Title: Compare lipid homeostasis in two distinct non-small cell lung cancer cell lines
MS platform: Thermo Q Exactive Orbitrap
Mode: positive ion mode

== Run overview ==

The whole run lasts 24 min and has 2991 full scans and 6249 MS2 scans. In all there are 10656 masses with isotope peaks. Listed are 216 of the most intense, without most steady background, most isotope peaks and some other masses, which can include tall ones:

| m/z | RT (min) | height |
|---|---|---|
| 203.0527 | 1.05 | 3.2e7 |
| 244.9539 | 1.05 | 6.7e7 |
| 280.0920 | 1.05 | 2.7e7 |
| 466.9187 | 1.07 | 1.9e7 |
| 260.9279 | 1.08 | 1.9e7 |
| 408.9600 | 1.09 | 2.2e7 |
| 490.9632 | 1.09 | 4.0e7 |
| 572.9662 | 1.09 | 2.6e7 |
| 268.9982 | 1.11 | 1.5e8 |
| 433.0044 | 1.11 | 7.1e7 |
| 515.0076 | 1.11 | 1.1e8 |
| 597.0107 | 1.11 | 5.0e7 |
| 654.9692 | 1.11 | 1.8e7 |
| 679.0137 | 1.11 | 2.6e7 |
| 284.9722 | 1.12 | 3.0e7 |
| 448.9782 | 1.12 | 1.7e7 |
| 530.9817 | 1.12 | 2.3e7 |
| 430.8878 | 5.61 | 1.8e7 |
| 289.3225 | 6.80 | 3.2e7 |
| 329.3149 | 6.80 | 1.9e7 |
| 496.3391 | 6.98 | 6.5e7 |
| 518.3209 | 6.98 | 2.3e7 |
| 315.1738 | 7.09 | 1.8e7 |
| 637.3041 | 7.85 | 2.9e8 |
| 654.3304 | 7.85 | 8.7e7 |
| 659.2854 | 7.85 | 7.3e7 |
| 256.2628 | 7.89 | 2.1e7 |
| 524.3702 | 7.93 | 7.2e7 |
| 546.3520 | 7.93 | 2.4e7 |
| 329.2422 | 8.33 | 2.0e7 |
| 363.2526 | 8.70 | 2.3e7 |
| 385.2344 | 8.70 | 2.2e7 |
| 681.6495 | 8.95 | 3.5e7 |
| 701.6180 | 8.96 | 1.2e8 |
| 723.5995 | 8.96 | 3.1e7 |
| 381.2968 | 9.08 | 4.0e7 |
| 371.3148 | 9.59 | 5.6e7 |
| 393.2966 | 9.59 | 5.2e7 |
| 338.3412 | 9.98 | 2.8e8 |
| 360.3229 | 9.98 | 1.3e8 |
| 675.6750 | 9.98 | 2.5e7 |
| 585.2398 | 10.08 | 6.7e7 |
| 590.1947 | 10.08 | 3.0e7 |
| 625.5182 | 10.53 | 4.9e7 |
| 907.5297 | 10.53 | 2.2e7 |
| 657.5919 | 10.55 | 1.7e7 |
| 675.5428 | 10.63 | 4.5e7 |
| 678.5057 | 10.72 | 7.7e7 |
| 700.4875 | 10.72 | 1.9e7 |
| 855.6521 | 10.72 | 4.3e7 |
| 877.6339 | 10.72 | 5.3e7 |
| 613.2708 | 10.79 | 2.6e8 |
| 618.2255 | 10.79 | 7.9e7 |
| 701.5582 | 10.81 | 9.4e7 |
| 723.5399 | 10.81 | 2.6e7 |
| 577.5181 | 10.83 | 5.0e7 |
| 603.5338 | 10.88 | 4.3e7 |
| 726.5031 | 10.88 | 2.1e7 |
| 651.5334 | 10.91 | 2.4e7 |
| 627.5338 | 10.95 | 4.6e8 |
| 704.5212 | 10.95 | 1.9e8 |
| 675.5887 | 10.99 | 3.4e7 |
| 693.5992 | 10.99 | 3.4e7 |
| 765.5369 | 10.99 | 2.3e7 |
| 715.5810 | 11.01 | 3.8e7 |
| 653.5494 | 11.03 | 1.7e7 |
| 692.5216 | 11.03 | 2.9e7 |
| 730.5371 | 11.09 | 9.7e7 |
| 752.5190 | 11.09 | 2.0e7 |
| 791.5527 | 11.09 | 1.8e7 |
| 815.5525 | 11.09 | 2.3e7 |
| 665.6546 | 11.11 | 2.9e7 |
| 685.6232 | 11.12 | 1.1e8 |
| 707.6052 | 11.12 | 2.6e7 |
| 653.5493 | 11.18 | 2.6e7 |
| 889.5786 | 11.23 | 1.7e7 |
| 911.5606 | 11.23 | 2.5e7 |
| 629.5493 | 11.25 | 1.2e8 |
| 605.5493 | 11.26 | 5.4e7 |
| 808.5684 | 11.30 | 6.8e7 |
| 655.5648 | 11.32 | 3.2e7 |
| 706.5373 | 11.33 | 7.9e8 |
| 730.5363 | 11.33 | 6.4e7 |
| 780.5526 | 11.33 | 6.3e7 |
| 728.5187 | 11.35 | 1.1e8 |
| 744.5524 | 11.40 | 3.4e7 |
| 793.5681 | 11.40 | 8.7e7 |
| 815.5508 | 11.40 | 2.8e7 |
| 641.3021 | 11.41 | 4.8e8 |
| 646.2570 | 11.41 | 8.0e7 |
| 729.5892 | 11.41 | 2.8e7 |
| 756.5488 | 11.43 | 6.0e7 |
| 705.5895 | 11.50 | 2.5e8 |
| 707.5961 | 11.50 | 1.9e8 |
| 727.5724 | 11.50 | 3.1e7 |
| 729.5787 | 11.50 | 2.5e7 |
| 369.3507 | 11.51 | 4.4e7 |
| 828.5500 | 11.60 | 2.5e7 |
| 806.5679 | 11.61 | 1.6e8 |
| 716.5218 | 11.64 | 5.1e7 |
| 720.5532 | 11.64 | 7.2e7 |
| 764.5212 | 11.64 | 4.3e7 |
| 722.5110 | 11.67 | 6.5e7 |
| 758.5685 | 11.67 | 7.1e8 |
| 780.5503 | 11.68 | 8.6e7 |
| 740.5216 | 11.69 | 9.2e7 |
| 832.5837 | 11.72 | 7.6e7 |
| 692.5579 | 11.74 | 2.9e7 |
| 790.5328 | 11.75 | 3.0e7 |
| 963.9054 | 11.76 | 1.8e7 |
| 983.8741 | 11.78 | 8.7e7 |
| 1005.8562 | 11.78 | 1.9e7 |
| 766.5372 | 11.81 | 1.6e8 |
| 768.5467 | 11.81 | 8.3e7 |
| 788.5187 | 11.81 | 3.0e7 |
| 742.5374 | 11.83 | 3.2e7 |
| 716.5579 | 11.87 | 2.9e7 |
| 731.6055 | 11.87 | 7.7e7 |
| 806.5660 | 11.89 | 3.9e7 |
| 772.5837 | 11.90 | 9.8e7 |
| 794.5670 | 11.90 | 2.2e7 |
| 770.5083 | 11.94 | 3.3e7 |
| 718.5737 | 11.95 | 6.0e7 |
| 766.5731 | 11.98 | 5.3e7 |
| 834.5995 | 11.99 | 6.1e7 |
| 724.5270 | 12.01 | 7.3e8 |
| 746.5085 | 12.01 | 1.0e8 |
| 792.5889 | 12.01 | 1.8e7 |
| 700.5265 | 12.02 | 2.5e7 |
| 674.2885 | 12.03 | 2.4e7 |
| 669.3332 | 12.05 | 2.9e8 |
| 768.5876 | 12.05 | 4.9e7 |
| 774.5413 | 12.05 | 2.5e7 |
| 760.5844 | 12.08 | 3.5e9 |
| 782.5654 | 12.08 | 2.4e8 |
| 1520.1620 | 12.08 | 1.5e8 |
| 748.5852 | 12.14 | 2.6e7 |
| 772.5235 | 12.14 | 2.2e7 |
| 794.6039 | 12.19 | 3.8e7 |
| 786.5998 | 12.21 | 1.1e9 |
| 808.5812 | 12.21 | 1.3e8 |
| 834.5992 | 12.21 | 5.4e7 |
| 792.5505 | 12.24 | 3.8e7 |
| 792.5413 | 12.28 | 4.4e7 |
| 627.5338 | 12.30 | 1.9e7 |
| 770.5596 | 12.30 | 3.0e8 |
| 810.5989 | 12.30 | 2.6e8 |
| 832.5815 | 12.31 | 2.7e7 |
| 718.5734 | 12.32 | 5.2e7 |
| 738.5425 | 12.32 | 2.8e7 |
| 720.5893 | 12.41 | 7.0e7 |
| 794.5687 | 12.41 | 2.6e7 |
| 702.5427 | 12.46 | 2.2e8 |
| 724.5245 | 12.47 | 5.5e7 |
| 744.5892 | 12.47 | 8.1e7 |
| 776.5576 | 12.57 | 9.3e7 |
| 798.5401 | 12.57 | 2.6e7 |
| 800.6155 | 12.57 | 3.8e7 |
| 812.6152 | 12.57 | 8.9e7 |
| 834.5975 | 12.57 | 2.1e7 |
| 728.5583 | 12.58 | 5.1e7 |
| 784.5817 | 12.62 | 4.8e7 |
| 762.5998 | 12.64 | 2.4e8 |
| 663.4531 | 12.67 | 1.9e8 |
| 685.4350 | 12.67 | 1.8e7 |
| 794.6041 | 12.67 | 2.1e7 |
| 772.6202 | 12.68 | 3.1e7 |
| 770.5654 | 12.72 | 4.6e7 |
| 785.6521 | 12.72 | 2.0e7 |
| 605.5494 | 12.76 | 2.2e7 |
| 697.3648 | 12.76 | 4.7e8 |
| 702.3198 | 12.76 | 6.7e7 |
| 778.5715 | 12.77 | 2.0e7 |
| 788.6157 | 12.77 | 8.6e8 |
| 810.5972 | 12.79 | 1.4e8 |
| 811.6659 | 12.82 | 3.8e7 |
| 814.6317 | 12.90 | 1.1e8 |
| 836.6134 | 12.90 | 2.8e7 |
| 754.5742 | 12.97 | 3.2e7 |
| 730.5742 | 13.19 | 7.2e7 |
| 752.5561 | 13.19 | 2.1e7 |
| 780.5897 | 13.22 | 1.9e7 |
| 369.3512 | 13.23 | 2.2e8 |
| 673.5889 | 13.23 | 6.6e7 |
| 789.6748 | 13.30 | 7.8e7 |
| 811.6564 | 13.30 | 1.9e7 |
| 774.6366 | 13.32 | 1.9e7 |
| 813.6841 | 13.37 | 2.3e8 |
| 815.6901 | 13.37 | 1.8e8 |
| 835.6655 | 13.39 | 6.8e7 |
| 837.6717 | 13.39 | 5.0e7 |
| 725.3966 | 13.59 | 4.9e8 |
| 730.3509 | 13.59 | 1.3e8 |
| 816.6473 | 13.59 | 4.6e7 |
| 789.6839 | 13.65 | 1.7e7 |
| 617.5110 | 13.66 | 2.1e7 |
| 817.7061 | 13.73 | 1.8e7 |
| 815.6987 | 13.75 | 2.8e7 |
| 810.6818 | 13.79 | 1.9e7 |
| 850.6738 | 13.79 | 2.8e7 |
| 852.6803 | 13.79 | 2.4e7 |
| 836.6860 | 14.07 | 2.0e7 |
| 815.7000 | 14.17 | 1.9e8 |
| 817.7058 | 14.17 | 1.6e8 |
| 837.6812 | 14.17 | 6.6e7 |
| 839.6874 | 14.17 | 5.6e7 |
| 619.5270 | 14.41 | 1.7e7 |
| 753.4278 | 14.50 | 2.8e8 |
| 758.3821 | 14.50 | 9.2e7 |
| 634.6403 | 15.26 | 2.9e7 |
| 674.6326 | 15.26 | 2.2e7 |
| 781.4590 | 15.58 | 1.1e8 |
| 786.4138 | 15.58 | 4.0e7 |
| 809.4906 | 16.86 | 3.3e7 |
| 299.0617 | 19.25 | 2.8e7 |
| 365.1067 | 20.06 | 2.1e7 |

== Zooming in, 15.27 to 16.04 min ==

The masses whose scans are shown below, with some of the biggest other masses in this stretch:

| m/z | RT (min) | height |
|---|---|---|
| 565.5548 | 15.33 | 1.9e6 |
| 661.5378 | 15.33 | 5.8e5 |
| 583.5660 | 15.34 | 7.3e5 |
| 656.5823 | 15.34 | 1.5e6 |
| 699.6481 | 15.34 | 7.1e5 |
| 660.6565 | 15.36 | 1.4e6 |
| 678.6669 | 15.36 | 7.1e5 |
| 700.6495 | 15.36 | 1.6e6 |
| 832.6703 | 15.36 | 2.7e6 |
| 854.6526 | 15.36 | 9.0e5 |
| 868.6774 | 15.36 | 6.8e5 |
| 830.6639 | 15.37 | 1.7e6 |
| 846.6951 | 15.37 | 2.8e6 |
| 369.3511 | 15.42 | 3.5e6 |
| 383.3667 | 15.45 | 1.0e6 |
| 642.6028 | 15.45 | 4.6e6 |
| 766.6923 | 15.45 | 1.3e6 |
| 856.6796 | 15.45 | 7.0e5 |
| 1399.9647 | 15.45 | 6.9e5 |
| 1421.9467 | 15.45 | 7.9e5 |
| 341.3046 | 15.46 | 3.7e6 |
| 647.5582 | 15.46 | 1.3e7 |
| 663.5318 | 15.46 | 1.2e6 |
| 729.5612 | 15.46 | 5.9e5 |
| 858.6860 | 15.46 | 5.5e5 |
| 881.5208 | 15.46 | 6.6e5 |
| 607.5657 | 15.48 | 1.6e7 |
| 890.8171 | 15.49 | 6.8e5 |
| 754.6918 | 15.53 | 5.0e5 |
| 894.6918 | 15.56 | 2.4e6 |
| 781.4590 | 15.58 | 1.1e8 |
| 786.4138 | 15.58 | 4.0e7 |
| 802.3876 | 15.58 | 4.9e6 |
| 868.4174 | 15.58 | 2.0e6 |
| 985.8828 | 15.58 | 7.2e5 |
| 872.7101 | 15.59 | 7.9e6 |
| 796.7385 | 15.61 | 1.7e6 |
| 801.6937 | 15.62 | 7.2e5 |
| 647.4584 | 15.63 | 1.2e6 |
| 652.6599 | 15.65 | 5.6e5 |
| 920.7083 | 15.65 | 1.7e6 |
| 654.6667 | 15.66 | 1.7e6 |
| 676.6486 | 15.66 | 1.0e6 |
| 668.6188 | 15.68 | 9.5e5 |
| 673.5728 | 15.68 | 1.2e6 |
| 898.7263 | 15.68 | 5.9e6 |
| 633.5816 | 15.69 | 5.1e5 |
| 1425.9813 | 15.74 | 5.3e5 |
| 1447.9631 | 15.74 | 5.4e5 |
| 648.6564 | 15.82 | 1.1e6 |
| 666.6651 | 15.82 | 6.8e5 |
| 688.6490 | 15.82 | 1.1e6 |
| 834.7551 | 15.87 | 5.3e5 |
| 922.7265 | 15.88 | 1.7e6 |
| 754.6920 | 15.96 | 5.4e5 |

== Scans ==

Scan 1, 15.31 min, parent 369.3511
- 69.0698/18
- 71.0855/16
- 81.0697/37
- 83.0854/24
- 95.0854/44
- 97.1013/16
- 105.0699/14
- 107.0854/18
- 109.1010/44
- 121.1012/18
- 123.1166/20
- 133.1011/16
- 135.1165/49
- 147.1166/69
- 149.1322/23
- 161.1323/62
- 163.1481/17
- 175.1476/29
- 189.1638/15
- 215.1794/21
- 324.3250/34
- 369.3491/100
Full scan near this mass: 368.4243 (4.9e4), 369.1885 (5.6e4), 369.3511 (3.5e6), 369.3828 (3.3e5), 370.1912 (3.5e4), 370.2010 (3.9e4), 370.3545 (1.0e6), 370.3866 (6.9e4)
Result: The ion is C27H45+. (p = 1.00). Class: Steroids and steroid derivatives.
Peak assignments:
69.0698: C5H9+
71.0855: C5H11+
81.0697: C6H9+
83.0854: C6H11+
95.0854: C7H11+
97.1013: C7H13+
105.0699: C8H9+
107.0854: C8H11+
109.1010: C8H13+
121.1012: C9H13+
123.1166: C9H15+
133.1011: C10H13+
135.1165: C10H15+
147.1166: C11H15+
149.1322: C11H17+
161.1323: C12H17+
163.1481: C12H19+
175.1476: C13H19+
189.1638: C14H21+
215.1794: C16H23+
369.3491: precursor

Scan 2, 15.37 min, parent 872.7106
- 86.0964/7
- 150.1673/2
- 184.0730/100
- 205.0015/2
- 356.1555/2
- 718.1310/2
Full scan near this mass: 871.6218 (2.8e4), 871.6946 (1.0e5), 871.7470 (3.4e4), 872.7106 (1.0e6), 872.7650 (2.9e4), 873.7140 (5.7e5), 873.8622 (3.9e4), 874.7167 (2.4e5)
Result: phosphatidylcholine; PC 42:1; C50H98NO8P; [M+H]+. Only the total of carbons and double bonds is known.
Peak assignments:
86.0964: C5H12N+
184.0730: C5H15NO4P+

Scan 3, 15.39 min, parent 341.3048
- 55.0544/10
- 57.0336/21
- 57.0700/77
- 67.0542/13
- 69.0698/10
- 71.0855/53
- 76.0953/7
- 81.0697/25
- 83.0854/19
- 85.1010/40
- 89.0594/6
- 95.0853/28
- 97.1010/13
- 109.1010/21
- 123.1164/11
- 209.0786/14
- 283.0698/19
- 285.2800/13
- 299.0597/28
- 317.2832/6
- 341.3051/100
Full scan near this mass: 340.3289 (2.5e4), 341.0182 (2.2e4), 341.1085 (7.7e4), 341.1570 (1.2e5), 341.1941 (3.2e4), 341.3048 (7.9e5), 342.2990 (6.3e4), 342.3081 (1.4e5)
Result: The ion is C21H41O3+. (p = 1.00). Class: Glycerolipids. Possibly formed in the source.
Peak assignments:
55.0544: C4H7+
57.0336: C3H5O+
57.0700: C4H9+
67.0542: C5H7+
69.0698: C5H9+
71.0855: C5H11+
81.0697: C6H9+
83.0854: C6H11+
85.1010: C6H13+
95.0853: C7H11+
97.1010: C7H13+
109.1010: C8H13+
123.1164: C9H15+
341.3051: precursor

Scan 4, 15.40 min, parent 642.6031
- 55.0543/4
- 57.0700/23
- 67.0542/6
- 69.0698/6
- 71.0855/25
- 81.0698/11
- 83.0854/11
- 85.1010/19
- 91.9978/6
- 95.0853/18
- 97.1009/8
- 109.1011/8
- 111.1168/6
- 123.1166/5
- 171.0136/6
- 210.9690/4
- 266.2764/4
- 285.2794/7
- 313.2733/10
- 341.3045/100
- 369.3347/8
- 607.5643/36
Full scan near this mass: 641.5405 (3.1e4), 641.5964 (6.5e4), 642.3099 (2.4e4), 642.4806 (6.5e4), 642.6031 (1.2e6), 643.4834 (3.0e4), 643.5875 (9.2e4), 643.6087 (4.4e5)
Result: The fragments point to diacylglycerol: DG 18:0_18:0, C39H76O5, [M+NH4]+. Branching and the place of the chain on the backbone are not determined.
Peak assignments:
55.0543: C4H7+
57.0700: C4H9+
67.0542: C5H7+
69.0698: C5H9+
71.0855: C5H11+
81.0698: C6H9+
83.0854: C6H11+
85.1010: C6H13+
91.9978: CH2NO4+
95.0853: C7H11+
97.1009: C7H13+
109.1011: C8H13+
111.1168: C8H15+
123.1166: C9H15+
285.2794: C18H37O2+
313.2733: C19H37O3+
341.3045: C21H41O3+
369.3347: C23H45O3+
607.5643: C39H75O4+ loss of H2O + NH3

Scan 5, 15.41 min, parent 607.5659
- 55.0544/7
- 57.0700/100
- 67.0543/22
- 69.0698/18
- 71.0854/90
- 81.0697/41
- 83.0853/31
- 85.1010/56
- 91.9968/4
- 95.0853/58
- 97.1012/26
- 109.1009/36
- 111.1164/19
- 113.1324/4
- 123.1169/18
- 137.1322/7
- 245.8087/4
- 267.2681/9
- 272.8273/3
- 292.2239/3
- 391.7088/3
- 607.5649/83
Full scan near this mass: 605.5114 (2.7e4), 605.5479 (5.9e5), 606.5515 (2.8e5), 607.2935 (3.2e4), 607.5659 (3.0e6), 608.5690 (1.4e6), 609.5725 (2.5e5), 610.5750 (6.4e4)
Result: Elutes with scan 4, and together they fit one molecule, C39H76O5, as [M+NH4]+ there and [M+H-H2O]+ here. The ion is then C39H75O4+.
Peak assignments:
55.0544: C4H7+
57.0700: C4H9+
67.0543: C5H7+
69.0698: C5H9+
71.0854: C5H11+
81.0697: C6H9+
83.0853: C6H11+
85.1010: C6H13+
95.0853: C7H11+
97.1012: C7H13+
109.1009: C8H13+
111.1164: C8H15+
123.1169: C9H15+
137.1322: C10H17+
267.2681: C18H35O+
607.5649: precursor

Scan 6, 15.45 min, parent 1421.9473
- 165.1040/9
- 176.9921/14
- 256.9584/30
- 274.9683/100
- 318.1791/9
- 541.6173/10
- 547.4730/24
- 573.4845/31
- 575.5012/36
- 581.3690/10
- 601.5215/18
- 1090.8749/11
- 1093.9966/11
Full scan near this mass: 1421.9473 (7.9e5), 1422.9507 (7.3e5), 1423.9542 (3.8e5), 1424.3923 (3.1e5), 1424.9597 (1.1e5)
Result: A weak lead: CL 68:5, C77H140O17P2, [M+Na]+. Another ion of the same compound would help confirm this. (p = 0.53).
Peak assignments:
176.9921: C3H7NaO5P+
256.9584: C3H8NaO8P2+
274.9683: C3H10NaO9P2+

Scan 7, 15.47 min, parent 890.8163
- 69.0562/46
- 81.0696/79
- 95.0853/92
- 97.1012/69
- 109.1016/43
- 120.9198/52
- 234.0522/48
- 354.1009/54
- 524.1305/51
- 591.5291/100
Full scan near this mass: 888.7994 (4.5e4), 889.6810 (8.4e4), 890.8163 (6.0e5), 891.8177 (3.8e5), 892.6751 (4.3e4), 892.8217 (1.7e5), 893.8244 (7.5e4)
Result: Best ion formula, uncertain: C56H108NO6+.

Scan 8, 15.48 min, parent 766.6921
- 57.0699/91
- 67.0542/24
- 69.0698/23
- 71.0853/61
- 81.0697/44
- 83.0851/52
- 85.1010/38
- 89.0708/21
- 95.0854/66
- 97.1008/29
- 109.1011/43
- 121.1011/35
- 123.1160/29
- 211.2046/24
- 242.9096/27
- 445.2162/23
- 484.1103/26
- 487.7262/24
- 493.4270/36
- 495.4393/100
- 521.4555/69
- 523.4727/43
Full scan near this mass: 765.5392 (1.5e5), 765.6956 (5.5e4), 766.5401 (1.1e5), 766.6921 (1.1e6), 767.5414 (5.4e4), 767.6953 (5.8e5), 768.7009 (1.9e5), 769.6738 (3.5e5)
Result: triacylglycerol; TG 44:1; C47H88O6; [M+NH4]+.
Peak assignments:
57.0699: C4H9+
67.0542: C5H7+
69.0698: C5H9+
71.0853: C5H11+
81.0697: C6H9+
83.0851: C6H11+
85.1010: C6H13+
95.0854: C7H11+
97.1008: C7H13+
109.1011: C8H13+
121.1011: C9H13+
123.1160: C9H15+
211.2046: C14H27O+
495.4393: C31H59O4+
521.4555: C33H61O4+
523.4727: C33H63O4+

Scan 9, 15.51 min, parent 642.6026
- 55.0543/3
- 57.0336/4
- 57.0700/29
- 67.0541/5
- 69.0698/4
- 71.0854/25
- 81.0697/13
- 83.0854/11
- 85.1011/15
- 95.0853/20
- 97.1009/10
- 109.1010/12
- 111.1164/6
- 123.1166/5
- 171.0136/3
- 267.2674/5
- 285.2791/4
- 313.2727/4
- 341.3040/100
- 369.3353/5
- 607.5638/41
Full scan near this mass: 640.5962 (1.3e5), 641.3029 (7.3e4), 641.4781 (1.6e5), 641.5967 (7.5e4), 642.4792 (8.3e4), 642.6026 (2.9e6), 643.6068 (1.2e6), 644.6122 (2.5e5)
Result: The fragments point to diacylglycerol: DG 18:0_18:0, C39H76O5, [M+NH4]+.
Peak assignments:
57.0336: C3H5O+
57.0700: C4H9+
67.0541: C5H7+
69.0698: C5H9+
71.0854: C5H11+
81.0697: C6H9+
83.0854: C6H11+
85.1011: C6H13+
95.0853: C7H11+
97.1009: C7H13+
109.1010: C8H13+
111.1164: C8H15+
123.1166: C9H15+
267.2674: C18H35O+
341.3040: C21H41O3+
369.3353: C23H45O3+
607.5638: C39H75O4+ loss of H2O + NH3

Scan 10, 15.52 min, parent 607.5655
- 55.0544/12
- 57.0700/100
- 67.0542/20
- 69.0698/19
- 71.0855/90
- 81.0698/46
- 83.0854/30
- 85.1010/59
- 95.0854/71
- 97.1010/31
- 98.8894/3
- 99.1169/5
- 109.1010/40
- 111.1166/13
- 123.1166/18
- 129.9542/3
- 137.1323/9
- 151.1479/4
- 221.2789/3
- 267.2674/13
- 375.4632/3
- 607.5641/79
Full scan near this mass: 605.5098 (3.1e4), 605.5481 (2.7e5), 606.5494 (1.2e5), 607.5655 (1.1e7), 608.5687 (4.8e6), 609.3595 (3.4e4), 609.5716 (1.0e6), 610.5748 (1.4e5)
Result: Comes out with scan 4, and the two masses fit one molecule, C39H76O5, as [M+NH4]+ there and [M+H-H2O]+ here. The ion is then C39H75O4+.
Peak assignments:
55.0544: C4H7+
57.0700: C4H9+
67.0542: C5H7+
69.0698: C5H9+
71.0855: C5H11+
81.0698: C6H9+
83.0854: C6H11+
85.1010: C6H13+
95.0854: C7H11+
97.1010: C7H13+
99.1169: C7H15+
109.1010: C8H13+
111.1166: C8H15+
123.1166: C9H15+
137.1323: C10H17+
267.2674: C18H35O+
607.5641: precursor

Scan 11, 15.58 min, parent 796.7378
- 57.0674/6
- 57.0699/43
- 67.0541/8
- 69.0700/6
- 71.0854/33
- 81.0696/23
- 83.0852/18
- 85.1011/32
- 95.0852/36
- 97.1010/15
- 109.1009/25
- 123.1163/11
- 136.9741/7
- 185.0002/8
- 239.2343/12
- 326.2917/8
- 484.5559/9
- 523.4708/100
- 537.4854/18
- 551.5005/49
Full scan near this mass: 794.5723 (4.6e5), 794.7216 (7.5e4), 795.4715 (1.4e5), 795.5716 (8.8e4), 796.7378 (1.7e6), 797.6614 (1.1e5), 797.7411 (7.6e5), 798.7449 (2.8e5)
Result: triacylglycerol; TG 46:0; C49H94O6; [M+NH4]+. Only the total of carbons and double bonds is known.
Peak assignments:
57.0699: C4H9+
67.0541: C5H7+
69.0700: C5H9+
71.0854: C5H11+
81.0696: C6H9+
83.0852: C6H11+
85.1011: C6H13+
95.0852: C7H11+
97.1010: C7H13+
109.1009: C8H13+
123.1163: C9H15+
523.4708: C33H63O4+
537.4854: C34H65O4+
551.5005: C35H67O4+

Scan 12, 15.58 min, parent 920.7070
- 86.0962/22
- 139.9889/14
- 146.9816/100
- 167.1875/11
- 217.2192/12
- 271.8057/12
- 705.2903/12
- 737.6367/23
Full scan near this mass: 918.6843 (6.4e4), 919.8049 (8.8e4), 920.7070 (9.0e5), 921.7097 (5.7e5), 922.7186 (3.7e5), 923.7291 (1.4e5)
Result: Lipid PC 44:2 (C52H100NO8P, [M+Na]+); chains and positions are not fixed. Another ion of the same compound would help confirm this. (p = 0.92).
Peak assignments:
86.0962: C5H12N+
146.9816: C2H5NaO4P+

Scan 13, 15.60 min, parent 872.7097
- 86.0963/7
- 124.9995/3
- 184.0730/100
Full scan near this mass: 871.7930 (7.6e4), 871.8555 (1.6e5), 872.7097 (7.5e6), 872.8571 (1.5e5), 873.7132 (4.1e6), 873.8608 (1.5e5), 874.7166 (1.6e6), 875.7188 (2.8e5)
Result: C50H99NO8P+; most likely C50H98NO8P as [M+H]+. No structure assigned. (p = 1.00). Class: Glycerophospholipids.
Peak assignments:
86.0963: C5H12N+
184.0730: C5H15NO4P+

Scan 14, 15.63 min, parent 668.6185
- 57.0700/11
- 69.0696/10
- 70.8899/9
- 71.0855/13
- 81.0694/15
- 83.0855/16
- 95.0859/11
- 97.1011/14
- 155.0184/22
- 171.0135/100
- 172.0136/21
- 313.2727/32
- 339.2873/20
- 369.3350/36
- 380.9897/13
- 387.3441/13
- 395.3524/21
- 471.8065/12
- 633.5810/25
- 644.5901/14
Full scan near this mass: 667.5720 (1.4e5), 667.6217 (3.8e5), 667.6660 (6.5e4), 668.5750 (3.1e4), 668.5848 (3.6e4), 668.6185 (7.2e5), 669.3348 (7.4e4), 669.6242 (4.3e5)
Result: [M+NH4]+ of DG 38:1, C41H78O5 (rule-based lipid annotation). Sum composition; the individual chains are not resolved.
Peak assignments:
57.0700: C4H9+
69.0696: C5H9+
71.0855: C5H11+
81.0694: C6H9+
83.0855: C6H11+
95.0859: C7H11+
97.1011: C7H13+
313.2727: C19H37O3+
369.3350: C23H45O3+
395.3524: C25H47O3+
633.5810: C41H77O4+ loss of H2O + NH3

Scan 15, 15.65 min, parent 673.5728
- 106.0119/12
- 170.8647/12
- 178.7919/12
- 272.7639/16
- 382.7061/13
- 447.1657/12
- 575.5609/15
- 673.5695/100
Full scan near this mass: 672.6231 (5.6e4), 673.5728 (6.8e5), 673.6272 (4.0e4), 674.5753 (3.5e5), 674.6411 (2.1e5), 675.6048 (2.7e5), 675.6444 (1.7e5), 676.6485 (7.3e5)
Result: Appears at about the same time as scan 14, and together they fit one molecule, C41H78O5, as [M+NH4]+ there and [M+Na]+ here. The ion is then C41H78NaO5+.

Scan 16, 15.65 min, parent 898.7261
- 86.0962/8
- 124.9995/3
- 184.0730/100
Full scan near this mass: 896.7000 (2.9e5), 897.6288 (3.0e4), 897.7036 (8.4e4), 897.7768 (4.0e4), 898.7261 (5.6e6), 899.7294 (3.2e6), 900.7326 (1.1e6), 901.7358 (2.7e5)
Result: Appears at about the same time as scan 12, and together they fit one molecule, C52H100NO8P, as [M+Na]+ there and [M+H]+ here. The ion is then C52H101NO8P+.
Peak assignments:
86.0962: C5H12N+
184.0730: C5H15NO4P+

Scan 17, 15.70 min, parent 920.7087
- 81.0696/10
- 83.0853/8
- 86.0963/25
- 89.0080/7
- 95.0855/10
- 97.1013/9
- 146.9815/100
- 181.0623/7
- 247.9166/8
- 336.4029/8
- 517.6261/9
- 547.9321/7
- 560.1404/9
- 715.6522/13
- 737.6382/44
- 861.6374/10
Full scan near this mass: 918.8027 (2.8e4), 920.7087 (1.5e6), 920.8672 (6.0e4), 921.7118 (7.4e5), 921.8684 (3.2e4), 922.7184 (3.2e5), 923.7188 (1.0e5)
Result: Best ion formula, uncertain: C52H100NNaO8P+. (p = 0.66).
Peak assignments:
81.0696: C6H9+
83.0853: C6H11+
86.0963: C5H12N+
95.0855: C7H11+
97.1013: C7H13+
146.9815: C2H5NaO4P+

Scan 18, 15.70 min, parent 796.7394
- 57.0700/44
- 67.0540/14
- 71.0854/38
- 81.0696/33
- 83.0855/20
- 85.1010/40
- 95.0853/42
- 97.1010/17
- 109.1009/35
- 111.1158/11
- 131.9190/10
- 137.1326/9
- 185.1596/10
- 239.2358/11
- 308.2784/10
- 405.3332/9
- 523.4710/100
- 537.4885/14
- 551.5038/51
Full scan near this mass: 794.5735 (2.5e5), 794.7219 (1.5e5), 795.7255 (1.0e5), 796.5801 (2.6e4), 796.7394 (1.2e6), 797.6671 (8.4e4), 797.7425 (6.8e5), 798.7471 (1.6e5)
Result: Level 3: TG 46:0 | C49H94O6 | [M+NH4]+.
Peak assignments:
57.0700: C4H9+
67.0540: C5H7+
71.0854: C5H11+
81.0696: C6H9+
83.0855: C6H11+
85.1010: C6H13+
95.0853: C7H11+
97.1010: C7H13+
109.1009: C8H13+
111.1158: C8H15+
137.1326: C10H17+
239.2358: C16H31O+
523.4710: C33H63O4+
537.4885: C34H65O4+
551.5038: C35H67O4+

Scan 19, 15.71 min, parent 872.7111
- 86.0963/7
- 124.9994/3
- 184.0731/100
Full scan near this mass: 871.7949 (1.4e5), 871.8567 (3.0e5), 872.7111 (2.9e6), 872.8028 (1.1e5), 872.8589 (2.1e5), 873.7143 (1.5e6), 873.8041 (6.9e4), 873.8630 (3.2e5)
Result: [M+H]+ of PC 42:1, C50H98NO8P (rule-based lipid annotation).
Peak assignments:
86.0963: C5H12N+
184.0731: C5H15NO4P+

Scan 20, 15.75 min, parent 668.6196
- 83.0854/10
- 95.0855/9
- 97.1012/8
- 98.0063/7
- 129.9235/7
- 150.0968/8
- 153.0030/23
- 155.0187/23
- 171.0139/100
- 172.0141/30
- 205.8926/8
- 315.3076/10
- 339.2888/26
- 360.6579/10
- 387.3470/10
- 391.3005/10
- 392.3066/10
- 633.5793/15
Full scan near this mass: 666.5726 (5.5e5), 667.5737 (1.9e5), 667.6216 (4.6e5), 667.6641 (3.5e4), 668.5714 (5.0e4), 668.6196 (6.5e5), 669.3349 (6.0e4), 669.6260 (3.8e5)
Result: The ion is C41H82NO5+. This scan alone may not settle the call. Some main peaks are unassigned, so the spectrum may be mixed.

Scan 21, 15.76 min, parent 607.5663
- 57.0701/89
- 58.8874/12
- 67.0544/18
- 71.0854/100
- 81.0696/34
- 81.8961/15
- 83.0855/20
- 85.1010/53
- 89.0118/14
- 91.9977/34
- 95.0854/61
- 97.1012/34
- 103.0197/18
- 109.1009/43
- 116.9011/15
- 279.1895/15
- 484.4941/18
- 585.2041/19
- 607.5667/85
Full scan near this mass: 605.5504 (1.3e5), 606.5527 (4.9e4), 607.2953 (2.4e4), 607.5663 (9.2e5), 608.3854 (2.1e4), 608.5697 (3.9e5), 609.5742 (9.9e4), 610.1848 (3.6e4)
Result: This mass peaks at the same time as that of scan 4, and together they fit one molecule, C39H76O5, as [M+NH4]+ there and [M+H-H2O]+ here. So this ion is probably C39H75O4+.
Peak assignments:
57.0701: C4H9+
67.0544: C5H7+
71.0854: C5H11+
81.0696: C6H9+
83.0855: C6H11+
85.1010: C6H13+
95.0854: C7H11+
97.1012: C7H13+
109.1009: C8H13+
607.5667: precursor

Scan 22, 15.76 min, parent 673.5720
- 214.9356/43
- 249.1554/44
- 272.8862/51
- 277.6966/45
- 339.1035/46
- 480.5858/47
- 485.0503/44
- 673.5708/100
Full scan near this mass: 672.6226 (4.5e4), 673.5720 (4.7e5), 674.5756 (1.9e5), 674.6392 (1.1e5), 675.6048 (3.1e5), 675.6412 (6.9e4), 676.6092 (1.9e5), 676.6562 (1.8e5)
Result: Comes out with scan 14, and together they fit one molecule, C41H78O5, as [M+NH4]+ there and [M+Na]+ here. The ion is then C41H78NaO5+.

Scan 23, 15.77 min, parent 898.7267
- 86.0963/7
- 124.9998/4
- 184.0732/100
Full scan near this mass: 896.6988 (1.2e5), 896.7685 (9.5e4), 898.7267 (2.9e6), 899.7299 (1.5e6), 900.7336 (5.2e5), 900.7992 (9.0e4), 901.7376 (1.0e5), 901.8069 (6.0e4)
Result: Elutes with scan 12, and the two masses fit one molecule, C52H100NO8P, as [M+Na]+ there and [M+H]+ here. PC 44:2, C52H100NO8P, [M+H]+; phosphatidylcholine by its class-specific fragments. Sum composition; the individual chains are not resolved.
Peak assignments:
86.0963: C5H12N+
124.9998: C2H6O4P+
184.0732: C5H15NO4P+

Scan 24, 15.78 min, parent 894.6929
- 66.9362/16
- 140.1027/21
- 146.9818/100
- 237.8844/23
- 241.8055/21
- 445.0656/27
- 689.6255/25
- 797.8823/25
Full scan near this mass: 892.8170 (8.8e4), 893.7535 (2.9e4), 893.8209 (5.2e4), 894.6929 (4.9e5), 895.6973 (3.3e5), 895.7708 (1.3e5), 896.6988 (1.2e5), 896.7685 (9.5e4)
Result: This mass peaks at the same time as that of scan 2, and the two masses fit one molecule, C50H98NO8P, as [M+H]+ there and [M+Na]+ here. The ion is then C50H98NNaO8P+.

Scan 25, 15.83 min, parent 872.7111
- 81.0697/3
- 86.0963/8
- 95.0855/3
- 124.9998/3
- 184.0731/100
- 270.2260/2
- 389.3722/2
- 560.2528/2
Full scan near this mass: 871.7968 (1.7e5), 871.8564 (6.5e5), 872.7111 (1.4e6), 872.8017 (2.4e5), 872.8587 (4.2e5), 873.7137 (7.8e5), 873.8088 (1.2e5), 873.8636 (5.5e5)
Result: Lipid: PC 42:1 (C50H98NO8P, [M+H]+).
Peak assignments:
86.0963: C5H12N+
184.0731: C5H15NO4P+

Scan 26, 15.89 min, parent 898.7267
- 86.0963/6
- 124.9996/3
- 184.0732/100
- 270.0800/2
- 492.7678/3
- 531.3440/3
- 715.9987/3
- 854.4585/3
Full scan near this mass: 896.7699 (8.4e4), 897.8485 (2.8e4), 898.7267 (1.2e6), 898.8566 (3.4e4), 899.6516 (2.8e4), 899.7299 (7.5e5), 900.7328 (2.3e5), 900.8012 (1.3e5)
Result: This mass peaks at the same time as that of scan 12, and together they fit one molecule, C52H100NO8P, as [M+Na]+ there and [M+H]+ here. Fragments are those of a phosphatidylcholine. Mass fits PC 44:2, C52H100NO8P, as [M+H]+.
Peak assignments:
86.0963: C5H12N+
184.0732: C5H15NO4P+

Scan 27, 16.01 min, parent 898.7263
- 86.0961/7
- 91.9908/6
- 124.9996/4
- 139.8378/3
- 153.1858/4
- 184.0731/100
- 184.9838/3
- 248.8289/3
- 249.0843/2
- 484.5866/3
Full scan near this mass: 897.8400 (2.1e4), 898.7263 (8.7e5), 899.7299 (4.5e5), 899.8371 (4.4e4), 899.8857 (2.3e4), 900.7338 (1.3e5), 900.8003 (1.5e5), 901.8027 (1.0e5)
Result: This mass peaks at the same time as that of scan 12, and the two masses fit one molecule, C52H100NO8P, as [M+Na]+ there and [M+H]+ here. Level 3: PC 44:2 | C52H100NO8P | [M+H]+. Only the total of carbons and double bonds is known.
Peak assignments:
86.0961: C5H12N+
184.0731: C5H15NO4P+

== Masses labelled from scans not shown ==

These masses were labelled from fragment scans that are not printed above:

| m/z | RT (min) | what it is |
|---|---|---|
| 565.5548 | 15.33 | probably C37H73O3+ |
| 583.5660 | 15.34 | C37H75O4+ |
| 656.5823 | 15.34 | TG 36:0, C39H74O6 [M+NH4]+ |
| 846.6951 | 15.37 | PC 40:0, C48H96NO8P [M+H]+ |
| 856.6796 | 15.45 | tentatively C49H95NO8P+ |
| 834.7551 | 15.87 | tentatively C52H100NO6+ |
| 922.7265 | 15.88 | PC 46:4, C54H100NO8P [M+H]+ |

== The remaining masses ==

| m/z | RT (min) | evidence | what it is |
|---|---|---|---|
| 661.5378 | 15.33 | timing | probably [M+Na]+ of the molecule that gives 656.5823 (TG 36:0) |
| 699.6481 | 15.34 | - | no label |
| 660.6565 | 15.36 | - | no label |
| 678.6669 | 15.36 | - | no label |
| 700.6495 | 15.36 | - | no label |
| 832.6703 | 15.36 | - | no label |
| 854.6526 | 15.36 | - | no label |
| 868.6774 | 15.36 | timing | probably [M+Na]+ of the molecule that gives 846.6951 (PC 40:0) |
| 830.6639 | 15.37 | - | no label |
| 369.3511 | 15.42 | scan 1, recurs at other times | C27H45+ (perhaps background, or a peak's tail) |
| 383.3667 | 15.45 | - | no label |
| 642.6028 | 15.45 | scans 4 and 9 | DG 18:0_18:0, C39H76O5 [M+NH4]+ |
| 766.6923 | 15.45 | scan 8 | TG 44:1, C47H88O6 [M+NH4]+ |
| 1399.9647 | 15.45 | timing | probably [M+H]+ of the molecule that gives 1421.9467 (tentatively CL 68:5) |
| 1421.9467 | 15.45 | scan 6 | tentatively CL 68:5, C77H140O17P2 [M+Na]+ |
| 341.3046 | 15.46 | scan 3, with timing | C21H41O3+, probably an in-source fragment of the molecule that gives 642.6028 (DG 18:0_18:0) |
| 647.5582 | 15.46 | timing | probably [M+Na]+ of the molecule that gives 642.6028 (DG 18:0_18:0) |
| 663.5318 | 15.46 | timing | probably [M+K]+ of the molecule that gives 642.6028 (DG 18:0_18:0) |
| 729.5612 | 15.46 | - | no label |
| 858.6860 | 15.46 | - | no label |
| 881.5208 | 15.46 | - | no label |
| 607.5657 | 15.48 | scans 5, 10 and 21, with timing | probably [M+H-H2O]+ of the molecule that gives 642.6028 (DG 18:0_18:0) |
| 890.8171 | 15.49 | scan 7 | tentatively C56H108NO6+ |
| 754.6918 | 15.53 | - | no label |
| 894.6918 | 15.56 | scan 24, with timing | probably [M+Na]+ of the molecule that gives 872.7101 (PC 42:1) |
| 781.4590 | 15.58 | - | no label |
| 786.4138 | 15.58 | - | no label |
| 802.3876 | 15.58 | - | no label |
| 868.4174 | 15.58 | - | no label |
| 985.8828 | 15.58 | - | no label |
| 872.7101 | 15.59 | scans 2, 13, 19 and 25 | PC 42:1, C50H98NO8P [M+H]+ |
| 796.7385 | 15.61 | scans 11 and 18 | TG 46:0, C49H94O6 [M+NH4]+ |
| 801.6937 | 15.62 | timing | probably [M+Na]+ of the molecule that gives 796.7385 (TG 46:0) |
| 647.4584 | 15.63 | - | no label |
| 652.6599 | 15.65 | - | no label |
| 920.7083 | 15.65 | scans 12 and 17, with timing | probably [M+Na]+ of the molecule that gives 898.7263 (PC 44:2) |
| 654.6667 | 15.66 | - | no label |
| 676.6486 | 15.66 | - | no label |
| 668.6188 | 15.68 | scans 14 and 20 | DG 38:1, C41H78O5 [M+NH4]+ |
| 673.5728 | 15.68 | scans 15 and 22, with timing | probably [M+Na]+ of the molecule that gives 668.6188 (DG 38:1) |
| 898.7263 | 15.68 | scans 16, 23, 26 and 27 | PC 44:2, C52H100NO8P [M+H]+ |
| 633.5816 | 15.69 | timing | probably [M+H-H2O]+ of the molecule that gives 668.6188 (DG 38:1) |
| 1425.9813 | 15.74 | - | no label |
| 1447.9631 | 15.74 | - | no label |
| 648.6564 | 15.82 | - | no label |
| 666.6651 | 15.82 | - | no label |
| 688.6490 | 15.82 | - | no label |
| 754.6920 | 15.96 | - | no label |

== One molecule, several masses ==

- At 15.34 min, 2 masses probably come from one molecule, TG 36:0 (C39H74O6): 656.5823 [M+NH4]+ and 661.5378 [M+Na]+.
- At 15.37 min, 2 masses probably come from one molecule, PC 40:0 (C48H96NO8P): 846.6951 [M+H]+ and 868.6774 [M+Na]+.
- At 15.45 min, 5 masses probably come from one molecule, DG 18:0_18:0 (C39H76O5): 642.6028 [M+NH4]+, 647.5582 [M+Na]+, 663.5318 [M+K]+, 607.5657 [M+H-H2O]+ and 341.3046 fragment.
- At 15.45 min, 2 masses probably come from one molecule, tentatively CL 68:5 (C77H140O17P2): 1421.9467 [M+Na]+ and 1399.9647 [M+H]+.
- At 15.59 min, 2 masses probably come from one molecule, PC 42:1 (C50H98NO8P): 872.7101 [M+H]+ and 894.6918 [M+Na]+.
- At 15.61 min, 2 masses probably come from one molecule, TG 46:0 (C49H94O6): 796.7385 [M+NH4]+ and 801.6937 [M+Na]+.
- At 15.68 min, 2 masses probably come from one molecule, PC 44:2 (C52H100NO8P): 898.7263 [M+H]+ and 920.7083 [M+Na]+.
- At 15.68 min, 3 masses probably come from one molecule, DG 38:1 (C41H78O5): 668.6188 [M+NH4]+, 673.5728 [M+Na]+ and 633.5816 [M+H-H2O]+.